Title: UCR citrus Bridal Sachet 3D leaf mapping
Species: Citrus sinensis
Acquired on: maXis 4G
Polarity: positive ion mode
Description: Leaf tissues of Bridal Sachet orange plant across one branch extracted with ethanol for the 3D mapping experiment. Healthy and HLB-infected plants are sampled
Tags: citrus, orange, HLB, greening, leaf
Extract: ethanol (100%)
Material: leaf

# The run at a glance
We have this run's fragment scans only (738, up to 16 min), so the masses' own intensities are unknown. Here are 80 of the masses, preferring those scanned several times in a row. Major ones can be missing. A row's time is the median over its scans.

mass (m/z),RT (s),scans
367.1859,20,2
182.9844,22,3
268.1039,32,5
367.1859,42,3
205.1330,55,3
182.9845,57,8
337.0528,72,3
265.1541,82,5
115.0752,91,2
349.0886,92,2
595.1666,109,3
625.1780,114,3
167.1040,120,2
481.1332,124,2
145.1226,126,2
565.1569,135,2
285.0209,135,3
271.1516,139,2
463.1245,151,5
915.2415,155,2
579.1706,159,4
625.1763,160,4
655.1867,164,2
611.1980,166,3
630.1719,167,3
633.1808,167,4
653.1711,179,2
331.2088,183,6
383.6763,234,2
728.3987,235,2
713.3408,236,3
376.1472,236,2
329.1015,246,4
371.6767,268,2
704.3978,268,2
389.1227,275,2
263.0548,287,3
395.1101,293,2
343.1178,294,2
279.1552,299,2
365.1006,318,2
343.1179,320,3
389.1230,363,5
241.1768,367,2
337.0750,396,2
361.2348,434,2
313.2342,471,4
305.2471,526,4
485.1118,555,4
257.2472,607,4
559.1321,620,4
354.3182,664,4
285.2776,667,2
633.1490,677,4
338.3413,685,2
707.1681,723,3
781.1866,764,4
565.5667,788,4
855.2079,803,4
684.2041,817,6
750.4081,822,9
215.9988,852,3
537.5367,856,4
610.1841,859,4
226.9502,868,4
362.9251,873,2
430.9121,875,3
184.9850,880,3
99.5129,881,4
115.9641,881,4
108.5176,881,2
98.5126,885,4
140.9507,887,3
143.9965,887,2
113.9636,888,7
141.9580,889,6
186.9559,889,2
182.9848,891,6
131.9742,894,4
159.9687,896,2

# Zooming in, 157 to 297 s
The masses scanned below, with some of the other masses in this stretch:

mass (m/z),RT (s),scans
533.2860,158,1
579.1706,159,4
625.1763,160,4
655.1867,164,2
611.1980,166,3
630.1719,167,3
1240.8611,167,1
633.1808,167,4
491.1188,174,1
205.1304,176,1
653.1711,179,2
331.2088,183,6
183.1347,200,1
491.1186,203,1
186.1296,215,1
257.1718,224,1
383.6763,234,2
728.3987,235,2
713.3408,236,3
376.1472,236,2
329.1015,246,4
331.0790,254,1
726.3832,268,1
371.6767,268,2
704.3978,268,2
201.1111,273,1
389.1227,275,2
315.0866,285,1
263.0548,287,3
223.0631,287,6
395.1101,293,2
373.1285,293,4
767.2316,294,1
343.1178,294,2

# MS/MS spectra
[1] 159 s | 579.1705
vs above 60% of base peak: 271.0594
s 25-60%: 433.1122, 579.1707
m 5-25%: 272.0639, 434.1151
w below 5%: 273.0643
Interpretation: The ion is C27H31O14+.
Assigned peaks: m/z 579.1707 precursor; m/z 433.1122 C21H21O10+; m/z 271.0594 C15H11O5+

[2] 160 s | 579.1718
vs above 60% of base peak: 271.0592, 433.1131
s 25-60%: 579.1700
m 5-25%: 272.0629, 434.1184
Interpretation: The ion is C27H31O14+.
Assigned peaks: m/z 579.1700 precursor; m/z 433.1131 C21H21O10+; m/z 271.0592 C15H11O5+

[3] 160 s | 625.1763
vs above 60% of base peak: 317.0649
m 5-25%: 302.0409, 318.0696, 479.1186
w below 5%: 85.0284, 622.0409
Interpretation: C28H32O16, [M+H]+: isorhamnetin-3-O-rutinoside or an isomer (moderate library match). COc1cc(-c2oc3cc(O)cc(O)c3c(=O)c2OC2OC(COC3OC(C)C(O)C(O)C3O)C(O)C(O)C2O)ccc1O The spectrum does not separate it from Isorhamnetin 3-O-neohesperidoside (COc1cc(-c2oc3cc(O)cc(O)c3c(=O)c2OC2OC(CO)C(O)C(O)C2OC2OC(C)C(O)C(O)C2O)ccc1O).
Assigned peaks: m/z 479.1186 C22H23O12+; m/z 317.0649 C16H13O7+; m/z 85.0284 C4H5O2+

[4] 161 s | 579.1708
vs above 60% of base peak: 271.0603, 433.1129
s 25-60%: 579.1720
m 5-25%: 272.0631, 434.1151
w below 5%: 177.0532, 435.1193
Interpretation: The ion is C27H31O14+.
Assigned peaks: m/z 579.1720 precursor; m/z 433.1129 C21H21O10+; m/z 271.0603 C15H11O5+; m/z 177.0532 C10H9O3+

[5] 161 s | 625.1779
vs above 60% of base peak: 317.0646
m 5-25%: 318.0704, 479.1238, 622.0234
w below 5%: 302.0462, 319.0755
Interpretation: [M+H]+ of C28H32O16. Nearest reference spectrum isorhamnetin-3-O-rutinoside, C1(O)C(O)C(COC2OC(C)C(O)C(O)C2O)OC(Oc2c(-c3ccc(O)c(OC)c3)oc3cc(O)cc(O)c3c2=O)C1O; the fit is partial, so an isomer is as likely. Ambiguous: Isorhamnetin 3-O-neohesperidoside (COc1cc(-c2oc3cc(O)cc(O)c3c(=O)c2OC2OC(CO)C(O)C(O)C2OC2OC(C)C(O)C(O)C2O)ccc1O) fits too.
Assigned peaks: m/z 317.0646 C16H13O7+

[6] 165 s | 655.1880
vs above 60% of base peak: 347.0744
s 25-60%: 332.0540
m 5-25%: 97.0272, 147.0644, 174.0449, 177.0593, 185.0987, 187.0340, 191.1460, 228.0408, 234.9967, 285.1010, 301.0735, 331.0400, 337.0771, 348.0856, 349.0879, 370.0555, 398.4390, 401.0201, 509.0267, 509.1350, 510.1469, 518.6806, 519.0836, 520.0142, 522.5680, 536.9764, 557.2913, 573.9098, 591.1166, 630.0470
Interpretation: The ion is C29H35O17+. Likely class: Flavonoids.
Assigned peaks: m/z 401.0201 C11H13O16+; m/z 347.0744 C17H15O8+; m/z 337.0771 C12H17O11+; m/z 301.0735 C9H17O11+; m/z 147.0644 C6H11O4+; m/z 97.0272 C5H5O2+

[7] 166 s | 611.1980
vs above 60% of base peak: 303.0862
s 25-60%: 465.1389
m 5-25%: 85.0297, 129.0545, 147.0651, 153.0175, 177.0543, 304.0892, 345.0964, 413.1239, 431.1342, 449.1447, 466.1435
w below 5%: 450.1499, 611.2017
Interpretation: C28H34O15, seen as [M+H]+. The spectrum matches Hesperidin, COc1ccc(C2CC(=O)c3c(O)cc(OC4OC(COC5OC(C)C(O)C(O)C5O)C(O)C(O)C4O)cc3O2)cc1O (MSI level 2). Could also be Neohesperidin (COc1ccc(C2CC(=O)c3c(O)cc(OC4OC(CO)C(O)C(O)C4OC4OC(C)C(O)C(O)C4O)cc3O2)cc1O).
Assigned peaks: m/z 611.2017 precursor; m/z 465.1389 C22H25O11+; m/z 449.1447 C22H25O10+; m/z 431.1342 C22H23O9+; m/z 345.0964 C18H17O7+; m/z 303.0862 C16H15O6+; m/z 177.0543 C10H9O3+; m/z 153.0175 C7H5O4+; m/z 147.0651 C6H11O4+; m/z 129.0545 C6H9O3+

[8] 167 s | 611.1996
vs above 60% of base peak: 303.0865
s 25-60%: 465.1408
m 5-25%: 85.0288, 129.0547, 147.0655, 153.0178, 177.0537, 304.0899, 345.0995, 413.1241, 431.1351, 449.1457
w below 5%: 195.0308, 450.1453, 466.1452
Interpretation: Putatively Hesperidin (C28H34O15, [M+H]+): COc1ccc(C2CC(=O)c3c(O)cc(OC4OC(COC5OC(C)C(O)C(O)C5O)C(O)C(O)C4O)cc3O2)cc1O Stereochemistry is not determined. Class: Phenylpropanoids and polyketides / Flavonoids.
Assigned peaks: m/z 465.1408 C22H25O11+; m/z 345.0995 C11H21O12+; m/z 303.0865 C16H15O6+; m/z 177.0537 C10H9O3+; m/z 153.0178 C7H5O4+; m/z 147.0655 C6H11O4+; m/z 129.0547 C6H9O3+; m/z 85.0288 C4H5O2+

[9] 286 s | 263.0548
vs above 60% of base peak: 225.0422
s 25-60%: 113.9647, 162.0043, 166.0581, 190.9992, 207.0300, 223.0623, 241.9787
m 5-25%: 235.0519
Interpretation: Reads as siloxane background ion. This scan alone may not settle the call.

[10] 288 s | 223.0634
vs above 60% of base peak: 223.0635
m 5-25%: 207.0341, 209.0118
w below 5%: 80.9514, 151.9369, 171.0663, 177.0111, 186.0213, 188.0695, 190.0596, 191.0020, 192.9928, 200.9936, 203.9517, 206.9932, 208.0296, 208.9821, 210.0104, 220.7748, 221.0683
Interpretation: Reads as siloxane background ion. This scan alone may not settle the call.

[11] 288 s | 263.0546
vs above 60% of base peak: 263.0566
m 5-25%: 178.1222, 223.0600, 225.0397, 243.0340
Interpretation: Reads as siloxane background ion. This scan alone may not settle the call.

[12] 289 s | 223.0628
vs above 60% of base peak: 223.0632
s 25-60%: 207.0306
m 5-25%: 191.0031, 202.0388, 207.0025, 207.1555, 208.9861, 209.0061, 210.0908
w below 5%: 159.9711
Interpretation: Reads as siloxane background ion. This scan alone may not settle the call.

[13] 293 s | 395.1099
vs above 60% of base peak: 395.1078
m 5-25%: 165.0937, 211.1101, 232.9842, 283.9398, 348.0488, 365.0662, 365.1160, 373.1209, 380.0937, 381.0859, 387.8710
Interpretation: The ion is C20H20NaO7+. This scan alone may not settle the call.

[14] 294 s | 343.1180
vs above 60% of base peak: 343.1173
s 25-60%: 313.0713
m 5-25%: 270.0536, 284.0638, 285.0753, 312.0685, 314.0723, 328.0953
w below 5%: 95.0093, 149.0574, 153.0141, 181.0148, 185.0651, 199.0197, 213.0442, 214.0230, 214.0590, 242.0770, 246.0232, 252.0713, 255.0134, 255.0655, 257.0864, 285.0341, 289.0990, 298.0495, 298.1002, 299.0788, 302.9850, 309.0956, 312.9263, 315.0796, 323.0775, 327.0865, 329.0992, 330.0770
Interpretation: Ion C19H19O6+, likely [M+H]+ of C19H18O6; structure open. This scan alone may not settle the call.
Assigned peaks: m/z 343.1173 precursor; m/z 329.0992 C18H17O6+ loss of CH2; m/z 327.0865 C18H15O6+ loss of CH4; m/z 313.0713 C17H13O6+ loss of C2H6; m/z 285.0753 C16H13O5+ loss of C3H6O; m/z 255.0655 C15H11O4+ loss of C4H8O2

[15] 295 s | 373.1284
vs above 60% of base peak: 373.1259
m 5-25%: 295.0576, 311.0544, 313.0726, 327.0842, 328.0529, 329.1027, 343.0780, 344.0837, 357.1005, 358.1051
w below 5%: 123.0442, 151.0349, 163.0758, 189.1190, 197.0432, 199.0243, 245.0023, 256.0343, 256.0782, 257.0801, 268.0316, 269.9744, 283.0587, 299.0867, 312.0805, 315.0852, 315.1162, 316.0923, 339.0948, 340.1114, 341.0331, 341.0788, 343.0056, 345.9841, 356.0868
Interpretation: Ion C20H21O7+, likely [M+H]+ of C20H20O7; structure open.
Assigned peaks: m/z 373.1259 precursor; m/z 343.0780 C18H15O7+ loss of C2H6; m/z 329.1027 C18H17O6+ loss of C2H4O; m/z 327.0842 C18H15O6+ loss of C2H6O; m/z 315.0852 C17H15O6+ loss of C3H6O; m/z 311.0544 C17H11O6+; m/z 295.0576 C17H11O5+; m/z 283.0587 C16H11O5+ loss of C4H10O2; m/z 257.0801 C15H13O4+; m/z 199.0243 C8H7O6+; m/z 197.0432 C9H9O5+; m/z 163.0758 C10H11O2+; m/z 123.0442 C7H7O2+
Possible structures for C20H20O7 [M+H]+ (probability): 3,2',4',5',6-Pentamethoxyflavone, COc1ccc2oc(-c3cc(OC)c(OC)cc3OC)c(OC)c(=O)c2c1: 0.15; Auranetin, COc1ccc(-c2oc3c(OC)c(OC)c(OC)cc3c(=O)c2OC)cc1: 0.04; 5,7,2',4',6'-Pentamethoxyflavone, COc1cc(OC)c(-c2cc(=O)c3c(OC)cc(OC)cc3o2)c(OC)c1: 0.03; Sinensetin, COc1ccc(-c2cc(=O)c3c(OC)c(OC)c(OC)cc3o2)cc1OC: 0.03; 2-(2,4-dimethoxyphenyl)-3,5,7-trimethoxychromen-4-one, COc1ccc(-c2oc3cc(OC)cc(OC)c3c(=O)c2OC)c(OC)c1: 0.03; something else: 0.72

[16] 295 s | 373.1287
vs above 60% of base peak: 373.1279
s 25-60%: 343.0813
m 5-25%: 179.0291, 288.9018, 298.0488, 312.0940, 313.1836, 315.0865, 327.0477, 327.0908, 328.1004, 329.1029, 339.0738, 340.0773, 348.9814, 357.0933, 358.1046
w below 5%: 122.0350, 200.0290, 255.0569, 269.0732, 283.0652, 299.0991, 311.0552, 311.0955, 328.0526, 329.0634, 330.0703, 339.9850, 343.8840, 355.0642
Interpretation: Ion C20H21O7+, likely [M+H]+ of C20H20O7; structure open.

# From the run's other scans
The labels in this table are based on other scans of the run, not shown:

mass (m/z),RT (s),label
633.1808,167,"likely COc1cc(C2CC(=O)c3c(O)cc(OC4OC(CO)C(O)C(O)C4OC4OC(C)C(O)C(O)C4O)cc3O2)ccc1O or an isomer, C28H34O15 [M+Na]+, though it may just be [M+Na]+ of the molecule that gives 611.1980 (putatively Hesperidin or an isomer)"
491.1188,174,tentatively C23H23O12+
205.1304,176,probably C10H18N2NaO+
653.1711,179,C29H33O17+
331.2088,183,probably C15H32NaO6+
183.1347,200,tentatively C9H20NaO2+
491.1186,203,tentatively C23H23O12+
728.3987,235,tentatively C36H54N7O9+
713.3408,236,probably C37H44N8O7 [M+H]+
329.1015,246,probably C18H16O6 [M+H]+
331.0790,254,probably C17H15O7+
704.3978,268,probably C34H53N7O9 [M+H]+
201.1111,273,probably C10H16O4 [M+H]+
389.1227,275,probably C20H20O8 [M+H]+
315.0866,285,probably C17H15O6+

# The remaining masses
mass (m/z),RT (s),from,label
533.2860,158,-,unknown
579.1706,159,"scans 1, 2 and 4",C27H31O14+
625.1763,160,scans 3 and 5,"tentatively isorhamnetin-3-O-rutinoside or an isomer, C28H32O16 [M+H]+"
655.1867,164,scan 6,C29H35O17+
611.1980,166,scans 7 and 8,"putatively Hesperidin or an isomer, C28H34O15 [M+H]+"
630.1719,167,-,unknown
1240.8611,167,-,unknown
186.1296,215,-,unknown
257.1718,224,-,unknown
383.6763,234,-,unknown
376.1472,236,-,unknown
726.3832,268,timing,probably [M+Na]+ of the molecule that gives 704.3978 (C34H53N7O9)
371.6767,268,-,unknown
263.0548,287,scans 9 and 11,probably a siloxane background ion
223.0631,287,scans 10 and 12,probably a siloxane background ion
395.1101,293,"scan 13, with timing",probably [M+Na]+ of the molecule that gives 373.1285 (C20H20O7)
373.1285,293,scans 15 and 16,probably C20H20O7 [M+H]+
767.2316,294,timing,probably [2M+Na]+ of the molecule that gives 373.1285 (C20H20O7)
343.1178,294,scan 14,probably C19H18O6 [M+H]+

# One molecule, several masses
- At 268 s, 2 masses probably come from one molecule, C34H53N7O9: 704.3978 [M+H]+ and 726.3832 [M+Na]+.
- At 293 s, 3 masses probably come from one molecule, C20H20O7: 373.1285 [M+H]+, 395.1101 [M+Na]+ and 767.2316 [2M+Na]+.